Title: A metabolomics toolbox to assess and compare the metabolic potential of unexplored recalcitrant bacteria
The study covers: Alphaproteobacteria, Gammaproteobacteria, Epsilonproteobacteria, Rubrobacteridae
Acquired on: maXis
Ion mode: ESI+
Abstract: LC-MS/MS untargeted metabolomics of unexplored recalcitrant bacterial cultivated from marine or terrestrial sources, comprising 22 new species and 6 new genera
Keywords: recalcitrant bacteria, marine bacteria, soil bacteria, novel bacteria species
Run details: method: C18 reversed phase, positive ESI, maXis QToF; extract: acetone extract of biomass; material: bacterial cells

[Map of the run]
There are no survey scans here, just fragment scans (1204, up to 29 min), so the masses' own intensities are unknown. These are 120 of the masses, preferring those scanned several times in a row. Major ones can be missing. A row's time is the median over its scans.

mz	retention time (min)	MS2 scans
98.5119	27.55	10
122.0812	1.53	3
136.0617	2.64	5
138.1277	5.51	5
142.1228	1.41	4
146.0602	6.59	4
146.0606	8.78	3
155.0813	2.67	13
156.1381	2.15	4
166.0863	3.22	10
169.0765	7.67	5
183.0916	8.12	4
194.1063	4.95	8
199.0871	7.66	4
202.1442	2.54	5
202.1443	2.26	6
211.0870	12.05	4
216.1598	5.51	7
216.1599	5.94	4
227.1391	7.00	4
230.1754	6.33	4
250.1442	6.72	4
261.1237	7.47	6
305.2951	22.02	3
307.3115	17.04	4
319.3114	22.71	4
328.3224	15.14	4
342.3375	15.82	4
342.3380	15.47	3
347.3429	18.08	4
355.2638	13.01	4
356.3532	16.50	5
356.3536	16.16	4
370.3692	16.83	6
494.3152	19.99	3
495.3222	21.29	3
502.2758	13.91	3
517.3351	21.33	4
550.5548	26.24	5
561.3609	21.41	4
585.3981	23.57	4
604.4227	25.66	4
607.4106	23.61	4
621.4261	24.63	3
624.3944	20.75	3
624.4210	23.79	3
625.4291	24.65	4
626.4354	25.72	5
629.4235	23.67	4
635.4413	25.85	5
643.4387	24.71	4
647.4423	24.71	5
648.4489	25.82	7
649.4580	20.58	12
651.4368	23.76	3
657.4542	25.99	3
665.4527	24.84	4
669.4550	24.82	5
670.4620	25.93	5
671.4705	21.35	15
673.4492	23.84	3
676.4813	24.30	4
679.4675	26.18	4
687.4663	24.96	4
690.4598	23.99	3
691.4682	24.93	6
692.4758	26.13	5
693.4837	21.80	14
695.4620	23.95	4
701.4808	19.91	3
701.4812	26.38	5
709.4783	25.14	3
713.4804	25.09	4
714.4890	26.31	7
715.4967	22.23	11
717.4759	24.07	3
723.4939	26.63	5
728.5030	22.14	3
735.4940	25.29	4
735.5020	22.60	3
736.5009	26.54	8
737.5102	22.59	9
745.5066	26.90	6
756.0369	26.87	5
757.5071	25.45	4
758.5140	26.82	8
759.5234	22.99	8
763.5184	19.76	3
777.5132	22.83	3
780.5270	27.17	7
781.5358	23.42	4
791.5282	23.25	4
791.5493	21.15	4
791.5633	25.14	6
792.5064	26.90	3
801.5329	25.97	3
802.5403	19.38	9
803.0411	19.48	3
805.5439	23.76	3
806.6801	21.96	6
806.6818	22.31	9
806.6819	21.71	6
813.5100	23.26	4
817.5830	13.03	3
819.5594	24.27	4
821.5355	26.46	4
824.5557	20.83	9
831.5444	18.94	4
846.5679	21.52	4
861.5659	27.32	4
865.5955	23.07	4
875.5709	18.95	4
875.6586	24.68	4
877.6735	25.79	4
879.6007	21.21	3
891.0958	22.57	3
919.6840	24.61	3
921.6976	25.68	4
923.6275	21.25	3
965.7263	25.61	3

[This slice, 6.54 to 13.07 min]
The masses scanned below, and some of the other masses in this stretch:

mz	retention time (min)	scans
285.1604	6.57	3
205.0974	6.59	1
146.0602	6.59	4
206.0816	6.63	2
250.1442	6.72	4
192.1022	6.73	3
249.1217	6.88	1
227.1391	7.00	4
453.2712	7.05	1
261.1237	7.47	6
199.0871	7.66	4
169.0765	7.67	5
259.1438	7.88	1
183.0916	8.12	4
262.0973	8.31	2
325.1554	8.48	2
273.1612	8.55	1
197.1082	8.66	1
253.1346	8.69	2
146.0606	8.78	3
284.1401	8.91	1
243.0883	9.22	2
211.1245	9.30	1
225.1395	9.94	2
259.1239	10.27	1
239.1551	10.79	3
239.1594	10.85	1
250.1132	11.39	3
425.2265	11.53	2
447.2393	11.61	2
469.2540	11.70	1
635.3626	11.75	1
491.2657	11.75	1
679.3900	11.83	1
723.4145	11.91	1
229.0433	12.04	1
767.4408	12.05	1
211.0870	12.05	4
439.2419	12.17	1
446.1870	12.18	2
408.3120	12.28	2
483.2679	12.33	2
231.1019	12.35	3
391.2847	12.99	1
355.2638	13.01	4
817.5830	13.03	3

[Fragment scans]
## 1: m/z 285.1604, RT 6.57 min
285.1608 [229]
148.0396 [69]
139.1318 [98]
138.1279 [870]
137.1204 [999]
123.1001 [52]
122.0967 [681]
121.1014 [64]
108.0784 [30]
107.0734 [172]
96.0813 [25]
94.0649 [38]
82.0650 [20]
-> Ion formula probably C17H21N2O2+.
Peak formulas, by exact mass: 285.1608 precursor; 148.0396 C8H6NO2+; 138.1279 C9H16N+; 122.0967 C8H12N+; 121.1014 C9H13+; 107.0734 C7H9N+•

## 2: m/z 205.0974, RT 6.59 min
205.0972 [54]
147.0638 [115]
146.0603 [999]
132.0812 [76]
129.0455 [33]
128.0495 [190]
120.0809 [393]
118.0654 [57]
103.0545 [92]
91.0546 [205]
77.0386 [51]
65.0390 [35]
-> C11H13N2O2+; most likely C11H12N2O2 as [M+H]+. No structure assigned.
Peak formulas, by exact mass: 205.0972 precursor; 146.0603 C9H8NO+; 132.0812 C9H10N+; 128.0495 C9H6N+; 120.0809 C8H10N+; 118.0654 C8H8N+; 103.0545 C8H7+; 91.0546 C7H7+; 77.0386 C6H5+
Possible structures for C11H12N2O2 [M+H]+ (probability): 5-benzyl-3-methylimidazolidine-2,4-dione, CN1C(=O)NC(Cc2ccccc2)C1=O (0.24); 2-(2,3-dihydroindol-1-yl)-N-methyl-2-oxoacetamide, CNC(=O)C(=O)N1CCc2ccccc21 (0.08); 1-methyl-6-phenylpiperazine-2,3-dione, CN1C(=O)C(=O)NCC1c1ccccc1 (0.03); other (0.65)

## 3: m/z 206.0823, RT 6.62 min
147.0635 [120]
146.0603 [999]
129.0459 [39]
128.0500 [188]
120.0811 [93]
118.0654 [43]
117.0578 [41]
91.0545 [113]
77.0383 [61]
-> C11H12NO3+; most likely C11H11NO3 as [M+H]+. No structure assigned.
Peak formulas, by exact mass: 146.0603 C9H8NO+; 128.0500 C9H6N+; 120.0811 C8H10N+; 118.0654 C8H8N+; 91.0545 C7H7+; 77.0383 C6H5+

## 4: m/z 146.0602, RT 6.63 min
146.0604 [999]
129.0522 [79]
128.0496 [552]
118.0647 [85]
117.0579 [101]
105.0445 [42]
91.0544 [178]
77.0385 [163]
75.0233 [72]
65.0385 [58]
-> Ion formula C9H8NO+; adduct and structure open. Likely class: Isoquinolines and derivatives. Possibly formed in the source.
Peak formulas, by exact mass: 146.0604 precursor; 128.0496 C9H6N+; 118.0647 C8H8N+; 117.0579 C8H7N+•; 91.0544 C7H7+; 77.0385 C6H5+; 65.0385 C5H5+

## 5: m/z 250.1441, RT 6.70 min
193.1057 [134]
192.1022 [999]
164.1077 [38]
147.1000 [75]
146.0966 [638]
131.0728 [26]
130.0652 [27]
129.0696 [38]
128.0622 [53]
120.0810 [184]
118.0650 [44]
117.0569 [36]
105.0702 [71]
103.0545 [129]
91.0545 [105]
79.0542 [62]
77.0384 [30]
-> Ion formula C14H20NO3+; adduct and structure open. Likely class: Carboxylic acids and derivatives.
Peak formulas, by exact mass: 192.1022 C11H14NO2+; 146.0966 C10H12N+; 120.0810 C8H10N+; 118.0650 C8H8N+; 105.0702 C8H9+; 103.0545 C8H7+; 91.0545 C7H7+; 79.0542 C6H7+

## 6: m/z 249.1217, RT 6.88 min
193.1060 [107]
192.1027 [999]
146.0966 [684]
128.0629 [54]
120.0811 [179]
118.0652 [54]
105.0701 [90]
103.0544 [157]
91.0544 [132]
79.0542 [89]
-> C11H18N2NaO3+; most likely C11H18N2O3 as [M+Na]+. No structure assigned. Likely class: Carboxylic acids and derivatives. Another ion of the same compound would help confirm this.
Peak formulas, by exact mass: 192.1027 C11H14NO2+; 146.0966 C10H12N+; 120.0811 C8H10N+; 118.0652 C8H8N+; 105.0701 C8H9+; 103.0544 C8H7+; 91.0544 C7H7+; 79.0542 C6H7+

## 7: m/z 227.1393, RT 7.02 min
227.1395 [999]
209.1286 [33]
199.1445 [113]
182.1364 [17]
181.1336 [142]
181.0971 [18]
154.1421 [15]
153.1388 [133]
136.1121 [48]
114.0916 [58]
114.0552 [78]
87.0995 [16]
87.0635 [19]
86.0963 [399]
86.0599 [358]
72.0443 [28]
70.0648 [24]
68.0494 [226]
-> Ion formula C11H19N2O3+; adduct and structure open. Likely class: Carboxylic acids and derivatives.
Peak formulas, by exact mass: 227.1395 precursor; 209.1286 C11H17N2O2+; 199.1445 C10H19N2O2+; 181.1336 C10H17N2O+; 181.0971 C9H13N2O2+; 153.1388 C9H17N2+; 136.1121 C9H14N+; 114.0916 C6H12NO+; 114.0552 C5H8NO2+; 86.0963 C5H12N+; 86.0599 C4H8NO+; 72.0443 C3H6NO+; 70.0648 C4H8N+; 68.0494 C4H6N+

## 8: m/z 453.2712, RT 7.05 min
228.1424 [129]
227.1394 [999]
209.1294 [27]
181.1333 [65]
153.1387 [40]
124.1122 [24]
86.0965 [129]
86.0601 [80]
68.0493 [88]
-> Ion formula C22H37N4O6+; adduct and structure open. Likely class: Carboxylic acids and derivatives.
Peak formulas, by exact mass: 227.1394 C11H19N2O3+; 181.1333 C10H17N2O+; 153.1387 C9H17N2+; 86.0965 C5H12N+; 86.0601 C4H8NO+; 68.0493 C4H6N+

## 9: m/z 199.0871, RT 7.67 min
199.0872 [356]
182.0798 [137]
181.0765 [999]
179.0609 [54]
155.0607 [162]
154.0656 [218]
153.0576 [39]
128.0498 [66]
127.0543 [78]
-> C12H11N2O+; most likely C12H10N2O as [M+H]+. No structure assigned.
Peak formulas, by exact mass: 199.0872 precursor; 181.0765 C12H9N2+; 155.0607 C10H7N2+; 154.0656 C11H8N+; 128.0498 C9H6N+; 127.0543 C10H7+
Possible structures for C12H10N2O [M+H]+ (probability): OCc1nccc2c1[nH]c1ccccc12 (0.19); 9H-pyrido[3,4-b]indol-3-ylmethanol, OCc1cc2c(cn1)[nH]c1ccccc12 (0.12); other (0.69)

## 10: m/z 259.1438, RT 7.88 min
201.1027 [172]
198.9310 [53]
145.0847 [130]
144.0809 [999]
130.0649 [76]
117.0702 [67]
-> C15H19N2O2+; most likely C15H18N2O2 as [M+H]+. No structure assigned. Likely class: Indoles and derivatives.
Peak formulas, by exact mass: 201.1027 C12H13N2O+; 144.0809 C10H10N+; 130.0649 C9H8N+; 117.0702 C9H9+

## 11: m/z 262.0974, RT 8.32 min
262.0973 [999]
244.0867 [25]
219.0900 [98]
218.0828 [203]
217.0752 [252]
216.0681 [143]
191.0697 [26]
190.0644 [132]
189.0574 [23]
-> C16H12N3O+; most likely C16H11N3O as [M+H]+. No structure assigned.
Peak formulas, by exact mass: 262.0973 precursor; 244.0867 C16H10N3+; 218.0828 C15H10N2+•; 217.0752 C15H9N2+; 216.0681 C15H8N2+•; 190.0644 C14H8N+
Possible structures for C16H11N3O [M+H]+ (probability): 10H-indolo[3,2-b]quinoline-11-carboxamide, NC(=O)c1c2ccccc2nc2c1[nH]c1ccccc12 (0.25); other (0.75)

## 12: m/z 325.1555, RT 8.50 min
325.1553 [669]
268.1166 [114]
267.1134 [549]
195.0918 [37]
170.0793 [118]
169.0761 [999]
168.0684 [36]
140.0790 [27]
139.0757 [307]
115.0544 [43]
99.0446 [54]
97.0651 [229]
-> Ion formula probably C19H21N2O3+.
Peak formulas, by exact mass: 325.1553 precursor; 267.1134 C16H15N2O2+; 169.0761 C11H9N2+; 139.0757 C8H11O2+; 115.0544 C9H7+; 99.0446 C5H7O2+; 97.0651 C6H9O+

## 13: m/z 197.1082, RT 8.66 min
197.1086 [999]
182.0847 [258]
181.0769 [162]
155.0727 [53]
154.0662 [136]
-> C13H13N2+; most likely C13H12N2 as [M+H]+. No structure assigned.
Peak formulas, by exact mass: 197.1086 precursor; 182.0847 C12H10N2+•; 181.0769 C12H9N2+; 155.0727 C11H9N+•; 154.0662 C11H8N+

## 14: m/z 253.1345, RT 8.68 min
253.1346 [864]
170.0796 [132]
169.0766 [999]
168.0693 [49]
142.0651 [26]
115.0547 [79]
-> C16H17N2O+; most likely C16H16N2O as [M+H]+. No structure assigned.
Peak formulas, by exact mass: 253.1346 precursor; 169.0766 C11H9N2+; 115.0547 C9H7+

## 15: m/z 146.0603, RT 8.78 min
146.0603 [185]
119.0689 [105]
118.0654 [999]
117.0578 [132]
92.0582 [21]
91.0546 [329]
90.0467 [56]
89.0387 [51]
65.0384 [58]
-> Ion formula C9H8NO+; adduct and structure open.
Peak formulas, by exact mass: 146.0603 precursor; 118.0654 C8H8N+; 117.0578 C8H7N+•; 91.0546 C7H7+; 89.0387 C7H5+; 65.0384 C5H5+

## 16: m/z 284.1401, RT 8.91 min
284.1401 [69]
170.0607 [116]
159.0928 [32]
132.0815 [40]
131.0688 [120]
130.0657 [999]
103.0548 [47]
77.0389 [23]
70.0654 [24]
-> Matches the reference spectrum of cyclo(L-Trp-L-Pro). Formula C16H17N3O2, ion [M+H]+, structure c1[nH]c2ccccc2c1CC1NC(=O)C2CCCN2C1=O. Compound class: Organic acids and derivatives > Carboxylic acids and derivatives.
Peak formulas, by exact mass: 284.1401 precursor; 170.0607 C11H8NO+; 159.0928 C10H11N2+ tryptophan immonium; 132.0815 C9H10N+ (*Cc1c[nH]c2ccccc12); 130.0657 C9H8N+ indolylmethyl (quinolinium); 103.0548 C8H7+

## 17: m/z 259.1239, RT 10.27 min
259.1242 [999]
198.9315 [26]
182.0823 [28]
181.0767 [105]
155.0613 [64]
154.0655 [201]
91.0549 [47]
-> C18H15N2+; most likely C18H14N2 as [M+H]+. No structure assigned.
Peak formulas, by exact mass: 259.1242 precursor; 181.0767 C12H9N2+; 155.0613 C10H7N2+; 154.0655 C11H8N+; 91.0549 C7H7+
Possible structures for C18H14N2 [M+H]+ (probability): 1-benzyl-9H-pyrido[3,4-b]indole, c1ccc(Cc2nccc3c2[nH]c2ccccc23)cc1 (0.25); Marinoquinoline C, c1ccc(Cc2nc3ccccc3c3cc[nH]c23)cc1 (0.08); other (0.67)

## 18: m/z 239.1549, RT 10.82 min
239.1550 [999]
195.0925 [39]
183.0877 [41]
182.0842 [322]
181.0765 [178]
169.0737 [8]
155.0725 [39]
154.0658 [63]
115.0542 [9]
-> Ion formula C16H19N2+; adduct and structure open.
Peak formulas, by exact mass: 239.1550 precursor; 195.0925 C13H11N2+; 182.0842 C12H10N2+•; 181.0765 C12H9N2+; 155.0725 C11H9N+•; 154.0658 C11H8N+

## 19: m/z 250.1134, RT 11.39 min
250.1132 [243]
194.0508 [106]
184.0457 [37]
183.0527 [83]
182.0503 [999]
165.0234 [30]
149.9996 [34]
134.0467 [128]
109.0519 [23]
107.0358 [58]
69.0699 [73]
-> C11H16N5S+; most likely C11H15N5S as [M+H]+. No structure assigned. Likely class: Imidazopyrimidines.
Peak formulas, by exact mass: 250.1132 precursor; 194.0508 C7H8N5S+; 182.0503 C6H8N5S+; 134.0467 C5H4N5+; 107.0358 C4H3N4+; 69.0699 C5H9+
Possible structures for C11H15N5S [M+H]+ (probability): N-(3-methylbut-2-enyl)-2-methylsulfanyl-7H-purin-6-amine, CSc1nc(NCC=C(C)C)c2[nH]cnc2n1 (0.34); other (0.66)

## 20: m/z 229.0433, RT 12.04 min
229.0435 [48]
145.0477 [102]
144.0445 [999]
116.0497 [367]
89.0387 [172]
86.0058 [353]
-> C12H9N2OS+; most likely C12H8N2OS as [M+H]+. No structure assigned. Likely class: Indoles and derivatives.
Peak formulas, by exact mass: 229.0435 precursor; 144.0445 C9H6NO+; 116.0497 C8H6N+; 89.0387 C7H5+; 86.0058 C3H4NS+

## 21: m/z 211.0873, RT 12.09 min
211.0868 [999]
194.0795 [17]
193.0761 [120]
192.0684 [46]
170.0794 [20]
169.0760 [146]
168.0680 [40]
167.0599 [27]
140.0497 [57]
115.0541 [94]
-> [M+H]+ of C13H10N2O; a weak lead is 1-acetyl beta carboline, CC(=O)c1nccc2c1[nH]c1ccccc12 or something close to it.
Peak formulas, by exact mass: 211.0868 precursor; 193.0761 C13H9N2+; 192.0684 C13H8N2+•; 169.0760 C11H9N2+; 168.0680 C11H8N2+•; 167.0599 C11H7N2+; 140.0497 C10H6N+; 115.0541 C9H7+
Possible structures for C13H10N2O [M+H]+ (probability): 1-acetyl beta carboline, CC(=O)c1nccc2c1[nH]c1ccccc12 (0.48); 1-(1H-perimidin-2-yl)ethanone, CC(=O)C1=Nc2cccc3cccc(c23)N1 (0.06); 1-(9H-pyrido[3,4-b]indol-4-yl)ethanone, CC(=O)c1cncc2[nH]c3ccccc3c12 (0.03); other (0.43)

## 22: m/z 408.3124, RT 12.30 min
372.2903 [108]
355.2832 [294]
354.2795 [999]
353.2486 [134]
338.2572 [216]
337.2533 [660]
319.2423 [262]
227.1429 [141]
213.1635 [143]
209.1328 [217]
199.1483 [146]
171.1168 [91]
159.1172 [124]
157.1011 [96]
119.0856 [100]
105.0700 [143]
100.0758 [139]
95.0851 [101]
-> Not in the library, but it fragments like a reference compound (CC(C)CNC(=O)CCC(C)C1CCC2C3C(O)CC4CC(O)CCC4(C)C3CC(O)C12C) offset by -56.0626 = -C4H8. That gives C24H41NO4 ([M+H]+). Treat the relationship as a lead only.
Peak formulas, by exact mass: 372.2903 C24H38NO2+; 354.2795 C24H36NO+; 337.2533 C24H33O+; 319.2423 C24H31+; 213.1635 C16H21+; 209.1328 C16H17+; 199.1483 C15H19+; 171.1168 C13H15+; 159.1172 C12H15+; 157.1011 C12H13+; 119.0856 C9H11+; 105.0700 C8H9+; 100.0758 C5H10NO+; 95.0851 C7H11+

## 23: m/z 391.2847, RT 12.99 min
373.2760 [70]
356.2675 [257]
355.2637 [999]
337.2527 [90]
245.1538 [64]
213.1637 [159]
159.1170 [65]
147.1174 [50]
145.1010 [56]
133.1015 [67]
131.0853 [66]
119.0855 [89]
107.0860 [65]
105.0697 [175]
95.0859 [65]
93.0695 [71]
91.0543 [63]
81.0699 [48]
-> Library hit: cholic acid; C24H40O5; [M+H-H2O]+; C1C(O)C2C(CC(O)C3(C)C(C(C)CCC(=O)O)CCC23)C2(C)CCC(O)CC12. Compound class: Lipids and lipid-like molecules > Steroids and steroid derivatives.
Peak formulas, by exact mass: 373.2760 C24H37O3+; 355.2637 C24H35O2+; 337.2527 C24H33O+; 245.1538 C16H21O2+; 213.1637 C16H21+; 159.1170 C12H15+; 147.1174 C11H15+; 145.1010 C11H13+; 133.1015 C10H13+; 131.0853 C10H11+; 119.0855 C9H11+; 107.0860 C8H11+; 105.0697 C8H9+; 95.0859 C7H11+; 93.0695 C7H9+; 91.0543 C7H7+; 81.0699 C6H9+

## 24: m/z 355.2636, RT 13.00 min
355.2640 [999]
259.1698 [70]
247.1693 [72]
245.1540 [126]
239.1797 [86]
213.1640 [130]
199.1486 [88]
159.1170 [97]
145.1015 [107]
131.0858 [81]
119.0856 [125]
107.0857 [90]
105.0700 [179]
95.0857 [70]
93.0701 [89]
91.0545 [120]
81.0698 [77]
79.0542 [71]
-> Ion formula C24H35O2+; adduct and structure open. Likely class: Steroids and steroid derivatives. Possibly formed in the source.
Peak formulas, by exact mass: 355.2640 precursor; 259.1698 C17H23O2+; 247.1693 C16H23O2+; 245.1540 C16H21O2+; 239.1797 C18H23+; 213.1640 C16H21+; 199.1486 C15H19+; 159.1170 C12H15+; 145.1015 C11H13+; 131.0858 C10H11+; 119.0856 C9H11+; 107.0857 C8H11+; 105.0700 C8H9+; 95.0857 C7H11+; 93.0701 C7H9+; 91.0545 C7H7+; 81.0698 C6H9+; 79.0542 C6H7+

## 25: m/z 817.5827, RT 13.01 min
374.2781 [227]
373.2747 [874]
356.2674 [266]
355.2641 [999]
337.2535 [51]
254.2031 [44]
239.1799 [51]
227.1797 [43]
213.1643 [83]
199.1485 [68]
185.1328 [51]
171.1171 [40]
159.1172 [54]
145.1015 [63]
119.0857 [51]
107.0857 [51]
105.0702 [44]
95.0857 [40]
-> Elutes with scan 23, and together they fit one molecule, C24H40O5, as [M+H-H2O]+ there and [2M+H]+ here. So this ion is probably C48H81O10+.
Peak formulas, by exact mass: 373.2747 C24H37O3+; 355.2641 C24H35O2+; 337.2535 C24H33O+; 239.1799 C18H23+; 227.1797 C17H23+; 213.1643 C16H21+; 199.1485 C15H19+; 185.1328 C14H17+; 171.1171 C13H15+; 159.1172 C12H15+; 145.1015 C11H13+; 119.0857 C9H11+; 107.0857 C8H11+; 105.0702 C8H9+

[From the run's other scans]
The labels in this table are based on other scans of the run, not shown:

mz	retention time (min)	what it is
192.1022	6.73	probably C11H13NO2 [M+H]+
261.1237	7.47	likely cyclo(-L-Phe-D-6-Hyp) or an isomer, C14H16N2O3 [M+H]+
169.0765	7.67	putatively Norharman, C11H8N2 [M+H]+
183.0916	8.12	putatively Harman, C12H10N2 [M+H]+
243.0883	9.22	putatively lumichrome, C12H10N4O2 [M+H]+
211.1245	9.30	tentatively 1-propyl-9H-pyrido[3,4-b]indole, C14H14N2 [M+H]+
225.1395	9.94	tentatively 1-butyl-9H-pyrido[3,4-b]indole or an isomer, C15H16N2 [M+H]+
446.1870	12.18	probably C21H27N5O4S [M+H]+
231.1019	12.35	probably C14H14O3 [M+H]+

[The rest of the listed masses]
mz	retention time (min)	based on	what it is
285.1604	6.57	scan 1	tentatively C17H21N2O2+
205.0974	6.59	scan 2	probably C11H12N2O2 [M+H]+
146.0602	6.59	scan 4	C9H8NO+
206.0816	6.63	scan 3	probably C11H11NO3 [M+H]+
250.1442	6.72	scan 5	C14H20NO3+
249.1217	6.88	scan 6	probably C11H18N2O3 [M+Na]+
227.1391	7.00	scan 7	C11H19N2O3+
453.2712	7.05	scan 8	C22H37N4O6+
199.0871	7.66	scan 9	probably C12H10N2O [M+H]+
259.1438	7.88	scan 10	probably C15H18N2O2 [M+H]+
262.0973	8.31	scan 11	probably C16H11N3O [M+H]+
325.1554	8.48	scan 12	tentatively C19H21N2O3+
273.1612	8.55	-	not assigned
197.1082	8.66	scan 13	probably C13H12N2 [M+H]+
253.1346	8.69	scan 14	probably C16H16N2O [M+H]+
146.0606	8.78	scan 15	C9H8NO+
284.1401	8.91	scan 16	putatively cyclo(L-Trp-L-Pro), C16H17N3O2 [M+H]+
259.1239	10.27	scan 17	probably C18H14N2 [M+H]+
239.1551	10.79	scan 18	C16H19N2+
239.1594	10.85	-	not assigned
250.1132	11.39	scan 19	probably C11H15N5S [M+H]+
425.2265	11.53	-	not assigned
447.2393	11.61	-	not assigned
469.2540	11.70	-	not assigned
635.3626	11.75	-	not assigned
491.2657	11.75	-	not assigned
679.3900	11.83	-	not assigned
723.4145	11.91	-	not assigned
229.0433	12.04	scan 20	probably C12H8N2OS [M+H]+
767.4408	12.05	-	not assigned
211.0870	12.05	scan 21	tentatively 1-acetyl beta carboline or an isomer, C13H10N2O [M+H]+
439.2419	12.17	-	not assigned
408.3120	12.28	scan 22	probably C24H41NO4 [M+H]+
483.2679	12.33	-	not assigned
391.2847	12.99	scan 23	putatively cholic acid, C24H40O5 [M+H-H2O]+
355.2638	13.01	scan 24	C24H35O2+
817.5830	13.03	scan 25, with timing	probably [2M+H]+ of the molecule that gives 391.2847 (putatively cholic acid)

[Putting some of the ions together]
- At 12.99 min, 2 masses probably come from one molecule, putatively cholic acid (C24H40O5): 391.2847 [M+H-H2O]+ and 817.5830 [2M+H]+.